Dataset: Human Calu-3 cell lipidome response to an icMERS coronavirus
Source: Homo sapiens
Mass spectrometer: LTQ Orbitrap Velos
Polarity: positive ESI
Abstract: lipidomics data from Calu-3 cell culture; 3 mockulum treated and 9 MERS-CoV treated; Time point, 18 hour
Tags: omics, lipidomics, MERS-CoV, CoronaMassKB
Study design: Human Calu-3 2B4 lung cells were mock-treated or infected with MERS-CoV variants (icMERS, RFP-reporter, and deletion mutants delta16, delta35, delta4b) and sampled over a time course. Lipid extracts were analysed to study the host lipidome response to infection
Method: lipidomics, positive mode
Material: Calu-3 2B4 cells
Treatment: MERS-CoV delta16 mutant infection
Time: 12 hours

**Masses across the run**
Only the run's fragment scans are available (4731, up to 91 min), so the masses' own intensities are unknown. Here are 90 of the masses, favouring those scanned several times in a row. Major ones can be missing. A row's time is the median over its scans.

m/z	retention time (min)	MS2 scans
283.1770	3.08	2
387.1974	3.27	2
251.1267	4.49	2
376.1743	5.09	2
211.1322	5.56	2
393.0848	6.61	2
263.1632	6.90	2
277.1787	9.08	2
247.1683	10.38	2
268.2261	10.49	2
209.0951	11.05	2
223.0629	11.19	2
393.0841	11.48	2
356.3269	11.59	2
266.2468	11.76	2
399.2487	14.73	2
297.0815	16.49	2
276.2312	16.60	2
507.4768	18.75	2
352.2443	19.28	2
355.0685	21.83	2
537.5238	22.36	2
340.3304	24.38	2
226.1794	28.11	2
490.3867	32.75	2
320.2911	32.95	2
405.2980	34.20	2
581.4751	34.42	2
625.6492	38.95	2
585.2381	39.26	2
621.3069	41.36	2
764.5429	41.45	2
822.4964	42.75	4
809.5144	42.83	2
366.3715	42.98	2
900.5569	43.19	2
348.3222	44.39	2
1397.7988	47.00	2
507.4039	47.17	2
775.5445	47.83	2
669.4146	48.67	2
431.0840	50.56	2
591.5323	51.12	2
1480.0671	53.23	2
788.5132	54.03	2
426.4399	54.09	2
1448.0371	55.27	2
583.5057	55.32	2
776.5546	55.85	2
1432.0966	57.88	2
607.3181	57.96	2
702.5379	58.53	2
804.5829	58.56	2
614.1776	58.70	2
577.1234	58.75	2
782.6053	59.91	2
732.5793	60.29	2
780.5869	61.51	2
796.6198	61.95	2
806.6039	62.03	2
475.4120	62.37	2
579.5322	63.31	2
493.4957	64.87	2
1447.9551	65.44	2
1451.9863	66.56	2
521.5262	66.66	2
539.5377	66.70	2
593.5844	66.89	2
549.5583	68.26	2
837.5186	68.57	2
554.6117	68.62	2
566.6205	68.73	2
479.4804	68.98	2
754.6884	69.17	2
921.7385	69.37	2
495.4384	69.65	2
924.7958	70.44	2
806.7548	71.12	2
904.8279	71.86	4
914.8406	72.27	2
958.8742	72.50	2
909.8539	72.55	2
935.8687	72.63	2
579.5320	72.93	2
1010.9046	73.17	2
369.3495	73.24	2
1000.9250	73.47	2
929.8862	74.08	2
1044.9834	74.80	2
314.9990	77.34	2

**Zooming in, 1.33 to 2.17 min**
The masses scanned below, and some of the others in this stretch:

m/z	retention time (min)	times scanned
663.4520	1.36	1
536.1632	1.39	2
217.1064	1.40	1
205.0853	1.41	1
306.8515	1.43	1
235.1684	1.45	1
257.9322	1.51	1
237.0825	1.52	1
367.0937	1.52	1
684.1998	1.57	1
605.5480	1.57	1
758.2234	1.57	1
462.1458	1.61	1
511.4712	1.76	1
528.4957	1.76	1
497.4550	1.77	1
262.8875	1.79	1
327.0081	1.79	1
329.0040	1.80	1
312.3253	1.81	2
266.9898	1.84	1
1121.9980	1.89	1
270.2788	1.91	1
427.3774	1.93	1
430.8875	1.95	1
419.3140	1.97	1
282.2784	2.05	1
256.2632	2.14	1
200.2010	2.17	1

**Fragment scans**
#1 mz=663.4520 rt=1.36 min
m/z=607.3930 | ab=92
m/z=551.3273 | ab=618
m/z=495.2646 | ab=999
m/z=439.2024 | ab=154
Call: [M+H]+ of C42H63O4P; probably Tris(2,4-di-tert-butylphenyl)phosphate, CC(C)(C)c1ccc(OP(=O)(Oc2ccc(C(C)(C)C)cc2C(C)(C)C)Oc2ccc(C(C)(C)C)cc2C(C)(C)C)c(C(C)(C)C)c1 or a near isomer. Estimated probability 0.74.
Ranked candidates for C42H63O4P [M+H]+: Tris(2,4-di-tert-butylphenyl)phosphate, CC(C)(C)c1ccc(OP(=O)(Oc2ccc(C(C)(C)C)cc2C(C)(C)C)Oc2ccc(C(C)(C)C)cc2C(C)(C)C)c(C(C)(C)C)c1 (0.39); tris(3,5-ditert-butylphenyl) phosphate, CC(C)(C)c1cc(OP(=O)(Oc2cc(C(C)(C)C)cc(C(C)(C)C)c2)Oc2cc(C(C)(C)C)cc(C(C)(C)C)c2)cc(C(C)(C)C)c1 (0.04); not listed (0.57)
Assigned peaks: 607.3930 C38H56O4P+ (C4H8 lost); 551.3273 C34H48O4P+; 495.2646 C30H40O4P+; 439.2024 C26H32O4P+

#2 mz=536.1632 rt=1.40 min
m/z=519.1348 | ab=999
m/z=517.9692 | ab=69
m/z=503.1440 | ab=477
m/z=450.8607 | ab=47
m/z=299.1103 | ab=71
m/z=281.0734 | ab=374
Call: Likely siloxane background ion. A better scan would help confirm this. Estimated probability 0.93.

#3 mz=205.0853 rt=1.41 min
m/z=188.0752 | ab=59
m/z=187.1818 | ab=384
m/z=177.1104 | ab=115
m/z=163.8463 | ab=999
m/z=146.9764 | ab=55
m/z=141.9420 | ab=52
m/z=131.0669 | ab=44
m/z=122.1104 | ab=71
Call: Likely inorganic or metal-containing ion. A better scan would help confirm this. Estimated probability 0.78.

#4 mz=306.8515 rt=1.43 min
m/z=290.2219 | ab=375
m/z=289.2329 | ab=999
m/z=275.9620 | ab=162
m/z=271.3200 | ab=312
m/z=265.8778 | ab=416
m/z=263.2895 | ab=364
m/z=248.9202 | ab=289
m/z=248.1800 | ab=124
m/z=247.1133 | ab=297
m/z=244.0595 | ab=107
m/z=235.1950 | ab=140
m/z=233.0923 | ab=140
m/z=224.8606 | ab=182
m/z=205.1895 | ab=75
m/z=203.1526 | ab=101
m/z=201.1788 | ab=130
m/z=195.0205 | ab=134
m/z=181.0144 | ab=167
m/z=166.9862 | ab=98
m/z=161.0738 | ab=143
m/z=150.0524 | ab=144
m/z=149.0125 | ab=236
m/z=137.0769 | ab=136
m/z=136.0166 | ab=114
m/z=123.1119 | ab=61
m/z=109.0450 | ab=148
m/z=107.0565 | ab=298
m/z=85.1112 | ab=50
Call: Likely inorganic or metal-containing ion. A better scan would help confirm this. Estimated probability 0.73.

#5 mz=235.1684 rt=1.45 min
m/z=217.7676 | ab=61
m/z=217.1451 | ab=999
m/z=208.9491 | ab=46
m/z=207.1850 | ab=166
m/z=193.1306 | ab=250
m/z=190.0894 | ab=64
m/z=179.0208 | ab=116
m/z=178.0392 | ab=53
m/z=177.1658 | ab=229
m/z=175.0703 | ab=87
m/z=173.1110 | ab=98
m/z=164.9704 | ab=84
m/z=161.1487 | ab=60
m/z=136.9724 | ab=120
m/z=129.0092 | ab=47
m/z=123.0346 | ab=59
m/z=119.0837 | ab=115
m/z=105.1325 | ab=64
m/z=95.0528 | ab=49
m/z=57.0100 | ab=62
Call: Best ion formula, uncertain: C15H23O2+. A better scan would help confirm this. Some main peaks are unassigned, so the spectrum may be mixed.

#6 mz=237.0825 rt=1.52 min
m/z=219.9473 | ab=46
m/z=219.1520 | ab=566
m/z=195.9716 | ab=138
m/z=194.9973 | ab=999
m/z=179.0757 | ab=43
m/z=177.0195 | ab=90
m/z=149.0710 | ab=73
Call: Likely inorganic or metal-containing ion. A better scan would help confirm this. Estimated probability 0.91.

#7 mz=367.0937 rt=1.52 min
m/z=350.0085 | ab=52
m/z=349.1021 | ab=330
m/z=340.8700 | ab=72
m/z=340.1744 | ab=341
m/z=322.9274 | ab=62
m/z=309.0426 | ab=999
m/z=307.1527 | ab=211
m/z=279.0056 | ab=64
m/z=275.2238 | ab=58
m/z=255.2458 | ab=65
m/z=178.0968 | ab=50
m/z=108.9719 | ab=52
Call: Best ion formula, uncertain: C19H16ClN4O2+. Estimated probability 0.66.
Assigned peaks: 309.0426 C17H10ClN2O2+ (C2H6N2 lost); 178.0968 C9H12N3O+

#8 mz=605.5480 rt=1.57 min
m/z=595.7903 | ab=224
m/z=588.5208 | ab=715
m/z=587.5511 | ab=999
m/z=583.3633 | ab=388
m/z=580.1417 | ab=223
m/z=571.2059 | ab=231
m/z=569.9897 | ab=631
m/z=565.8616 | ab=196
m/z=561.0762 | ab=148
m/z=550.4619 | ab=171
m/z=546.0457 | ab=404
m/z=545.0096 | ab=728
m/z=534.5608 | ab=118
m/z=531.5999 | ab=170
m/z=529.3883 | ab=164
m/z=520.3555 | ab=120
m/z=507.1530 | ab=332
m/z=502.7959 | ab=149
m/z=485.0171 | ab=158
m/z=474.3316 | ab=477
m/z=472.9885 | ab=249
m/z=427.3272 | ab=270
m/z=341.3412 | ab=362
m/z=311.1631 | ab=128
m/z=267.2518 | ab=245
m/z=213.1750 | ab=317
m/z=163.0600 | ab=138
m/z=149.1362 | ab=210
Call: Best ion formula, uncertain: C39H73O4+. Some main peaks are unassigned, so the spectrum may be mixed.

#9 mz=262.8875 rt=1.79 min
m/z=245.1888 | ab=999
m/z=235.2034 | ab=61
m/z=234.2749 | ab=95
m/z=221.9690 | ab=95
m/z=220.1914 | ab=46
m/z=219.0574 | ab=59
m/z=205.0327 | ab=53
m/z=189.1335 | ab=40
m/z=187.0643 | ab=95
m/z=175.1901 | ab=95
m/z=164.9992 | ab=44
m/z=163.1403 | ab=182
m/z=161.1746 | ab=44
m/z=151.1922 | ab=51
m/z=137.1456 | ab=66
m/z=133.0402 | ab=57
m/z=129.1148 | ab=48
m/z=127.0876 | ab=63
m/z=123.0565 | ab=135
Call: Likely inorganic or metal-containing ion. A better scan would help confirm this. Estimated probability 0.78.

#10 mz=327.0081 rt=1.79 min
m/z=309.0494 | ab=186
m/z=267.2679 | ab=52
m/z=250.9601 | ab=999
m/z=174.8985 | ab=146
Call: Best ion formula, uncertain: C9H19Cl3O4P+. A better scan would help confirm this. Some main peaks are unassigned, so the spectrum may be mixed.

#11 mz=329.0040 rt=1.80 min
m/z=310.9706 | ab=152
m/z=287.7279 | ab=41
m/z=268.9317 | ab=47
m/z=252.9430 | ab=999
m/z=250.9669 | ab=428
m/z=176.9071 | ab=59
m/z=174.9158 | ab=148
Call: Likely inorganic or metal-containing ion. Estimated probability 0.65.

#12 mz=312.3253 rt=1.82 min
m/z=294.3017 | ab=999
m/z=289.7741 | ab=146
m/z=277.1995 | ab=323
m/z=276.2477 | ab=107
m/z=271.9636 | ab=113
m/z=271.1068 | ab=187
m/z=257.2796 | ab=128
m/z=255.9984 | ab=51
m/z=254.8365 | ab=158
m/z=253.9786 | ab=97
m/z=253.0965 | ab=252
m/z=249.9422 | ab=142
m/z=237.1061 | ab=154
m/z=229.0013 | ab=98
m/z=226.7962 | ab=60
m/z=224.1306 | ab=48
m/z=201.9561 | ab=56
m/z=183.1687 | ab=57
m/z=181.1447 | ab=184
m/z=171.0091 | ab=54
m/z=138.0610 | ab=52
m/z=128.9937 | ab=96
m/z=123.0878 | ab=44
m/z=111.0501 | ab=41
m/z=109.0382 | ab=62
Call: Best ion formula, uncertain: C20H42NO+. A better scan would help confirm this. Some main peaks are unassigned, so the spectrum may be mixed.

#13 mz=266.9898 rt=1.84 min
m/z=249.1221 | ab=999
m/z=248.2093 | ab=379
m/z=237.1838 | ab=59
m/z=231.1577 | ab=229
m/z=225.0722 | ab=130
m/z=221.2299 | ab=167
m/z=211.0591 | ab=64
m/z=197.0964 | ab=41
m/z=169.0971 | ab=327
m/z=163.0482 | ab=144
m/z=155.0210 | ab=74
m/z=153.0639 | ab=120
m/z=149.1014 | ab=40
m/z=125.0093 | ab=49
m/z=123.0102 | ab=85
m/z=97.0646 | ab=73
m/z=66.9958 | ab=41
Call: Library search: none. No confident formula.

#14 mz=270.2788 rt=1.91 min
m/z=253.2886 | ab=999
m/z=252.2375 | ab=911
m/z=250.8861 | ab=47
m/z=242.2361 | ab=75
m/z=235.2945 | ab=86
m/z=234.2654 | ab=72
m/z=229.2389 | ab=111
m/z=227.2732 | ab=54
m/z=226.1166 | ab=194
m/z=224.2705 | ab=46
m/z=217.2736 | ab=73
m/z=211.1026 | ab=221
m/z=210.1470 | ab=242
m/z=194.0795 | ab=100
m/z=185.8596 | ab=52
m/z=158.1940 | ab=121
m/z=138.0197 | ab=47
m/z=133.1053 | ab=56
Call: Best ion formula, uncertain: C17H36NO+. A better scan would help confirm this. Some main peaks are unassigned, so the spectrum may be mixed.

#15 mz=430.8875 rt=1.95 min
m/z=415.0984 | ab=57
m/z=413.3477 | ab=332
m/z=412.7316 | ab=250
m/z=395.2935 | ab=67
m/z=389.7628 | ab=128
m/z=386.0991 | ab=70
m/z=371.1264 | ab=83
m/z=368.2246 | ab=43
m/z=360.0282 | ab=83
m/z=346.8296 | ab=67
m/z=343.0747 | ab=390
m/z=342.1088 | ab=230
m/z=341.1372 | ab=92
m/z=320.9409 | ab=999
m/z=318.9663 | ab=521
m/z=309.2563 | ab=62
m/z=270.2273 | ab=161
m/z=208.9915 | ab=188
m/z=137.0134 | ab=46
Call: Likely inorganic or metal-containing ion. A better scan would help confirm this. Estimated probability 0.58.

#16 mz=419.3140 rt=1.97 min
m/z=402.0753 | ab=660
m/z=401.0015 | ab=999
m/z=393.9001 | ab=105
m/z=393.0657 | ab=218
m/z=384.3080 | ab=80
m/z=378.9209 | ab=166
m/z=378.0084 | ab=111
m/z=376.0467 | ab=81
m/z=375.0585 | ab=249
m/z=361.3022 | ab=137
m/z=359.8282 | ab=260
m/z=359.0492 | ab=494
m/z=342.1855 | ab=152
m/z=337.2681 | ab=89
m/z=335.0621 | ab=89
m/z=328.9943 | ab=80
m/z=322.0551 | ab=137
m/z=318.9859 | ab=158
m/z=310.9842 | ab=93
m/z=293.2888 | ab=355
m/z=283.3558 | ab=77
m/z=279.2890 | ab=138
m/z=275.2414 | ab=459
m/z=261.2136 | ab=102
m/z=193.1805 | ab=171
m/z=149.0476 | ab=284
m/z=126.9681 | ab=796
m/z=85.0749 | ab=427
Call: Best ion formula, uncertain: C26H43O4+. Some main peaks are unassigned, so the spectrum may be mixed.

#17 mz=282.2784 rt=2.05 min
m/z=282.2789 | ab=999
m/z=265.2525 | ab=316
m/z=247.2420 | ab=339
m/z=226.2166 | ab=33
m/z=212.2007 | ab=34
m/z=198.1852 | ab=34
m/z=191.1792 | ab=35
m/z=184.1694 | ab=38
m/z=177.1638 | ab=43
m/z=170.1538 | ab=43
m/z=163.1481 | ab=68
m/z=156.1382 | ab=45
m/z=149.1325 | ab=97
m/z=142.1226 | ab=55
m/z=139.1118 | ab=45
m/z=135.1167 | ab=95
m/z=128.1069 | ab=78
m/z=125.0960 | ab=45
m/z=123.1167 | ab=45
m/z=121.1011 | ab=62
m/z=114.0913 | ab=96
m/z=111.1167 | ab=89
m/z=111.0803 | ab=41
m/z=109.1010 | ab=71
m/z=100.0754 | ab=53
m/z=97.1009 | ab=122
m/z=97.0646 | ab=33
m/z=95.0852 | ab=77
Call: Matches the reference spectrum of FA 18:1 amide: C18H35NO, ion [M+H]+.
Assigned peaks: 282.2789 C18H36NO+ precursor; 265.2525 C18H33O+ (NH3 lost); 247.2420 C18H31+ (H2O + NH3 lost); 226.2166 C14H28NO+ (C4H8 lost); 212.2007 C13H26NO+ (C5H10 lost); 198.1852 C12H24NO+ (C6H12 lost); 184.1694 C11H22NO+ (C7H14 lost); 170.1538 C10H20NO+; 156.1382 C9H18NO+; 149.1325 C11H17+; 142.1226 C8H16NO+; 139.1118 C9H15O+; 135.1167 C10H15+; 128.1069 C7H14NO+; 125.0960 C8H13O+; 123.1167 C9H15+; 121.1011 C9H13+; 114.0913 C6H12NO+; 111.1167 C8H15+; 111.0803 C7H11O+; 109.1010 C8H13+; 100.0754 C5H10NO+; 97.1009 C7H13+; 97.0646 C6H9O+; 95.0852 C7H11+

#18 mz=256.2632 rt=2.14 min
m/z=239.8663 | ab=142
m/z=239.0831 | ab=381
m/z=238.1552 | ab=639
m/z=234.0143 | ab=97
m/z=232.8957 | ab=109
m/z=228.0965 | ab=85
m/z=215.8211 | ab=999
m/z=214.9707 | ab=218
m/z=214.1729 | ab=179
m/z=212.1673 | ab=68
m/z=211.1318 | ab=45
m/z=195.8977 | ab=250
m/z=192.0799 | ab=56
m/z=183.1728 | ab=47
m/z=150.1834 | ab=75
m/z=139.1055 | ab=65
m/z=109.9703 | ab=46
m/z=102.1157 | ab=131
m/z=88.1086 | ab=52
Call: Best ion formula, uncertain: C16H34NO+. A better scan would help confirm this. Some main peaks are unassigned, so the spectrum may be mixed.

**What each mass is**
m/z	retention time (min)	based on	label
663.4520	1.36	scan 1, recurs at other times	likely Tris(2,4-di-tert-butylphenyl)phosphate or an isomer, C42H63O4P [M+H]+, usually a lab contaminant (perhaps background, or a peak's tail)
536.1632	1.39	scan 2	probably a siloxane background ion
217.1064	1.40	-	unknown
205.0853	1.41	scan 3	probably an inorganic or metal-containing ion
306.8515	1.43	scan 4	probably an inorganic or metal-containing ion
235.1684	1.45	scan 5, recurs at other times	tentatively C15H23O2+ (the spectrum may be mixed) (perhaps background, or a peak's tail)
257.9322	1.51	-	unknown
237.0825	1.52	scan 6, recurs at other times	probably an inorganic or metal-containing ion (perhaps background, or a peak's tail)
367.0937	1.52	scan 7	tentatively C19H16ClN4O2+
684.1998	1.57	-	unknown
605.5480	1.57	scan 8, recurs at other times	tentatively C39H73O4+ (the spectrum may be mixed) (perhaps background, or a peak's tail)
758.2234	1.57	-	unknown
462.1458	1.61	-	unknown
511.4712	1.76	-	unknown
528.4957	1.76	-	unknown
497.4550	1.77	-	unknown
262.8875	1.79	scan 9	probably an inorganic or metal-containing ion
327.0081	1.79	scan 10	tentatively C9H19Cl3O4P+ (the spectrum may be mixed)
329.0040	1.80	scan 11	probably an inorganic or metal-containing ion
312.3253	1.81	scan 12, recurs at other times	tentatively C20H42NO+ (the spectrum may be mixed) (perhaps background, or a peak's tail)
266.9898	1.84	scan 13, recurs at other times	unknown (perhaps background, or a peak's tail)
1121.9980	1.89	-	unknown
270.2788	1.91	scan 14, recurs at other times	tentatively C17H36NO+ (the spectrum may be mixed) (perhaps background, or a peak's tail)
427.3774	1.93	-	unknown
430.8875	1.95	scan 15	probably an inorganic or metal-containing ion
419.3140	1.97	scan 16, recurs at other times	tentatively C26H43O4+ (the spectrum may be mixed) (perhaps background, or a peak's tail)
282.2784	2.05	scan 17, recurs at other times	putatively FA 18:1 amide, C18H35NO [M+H]+, usually a lab contaminant (perhaps background, or a peak's tail)
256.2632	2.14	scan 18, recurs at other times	tentatively C16H34NO+ (the spectrum may be mixed) (perhaps background, or a peak's tail)
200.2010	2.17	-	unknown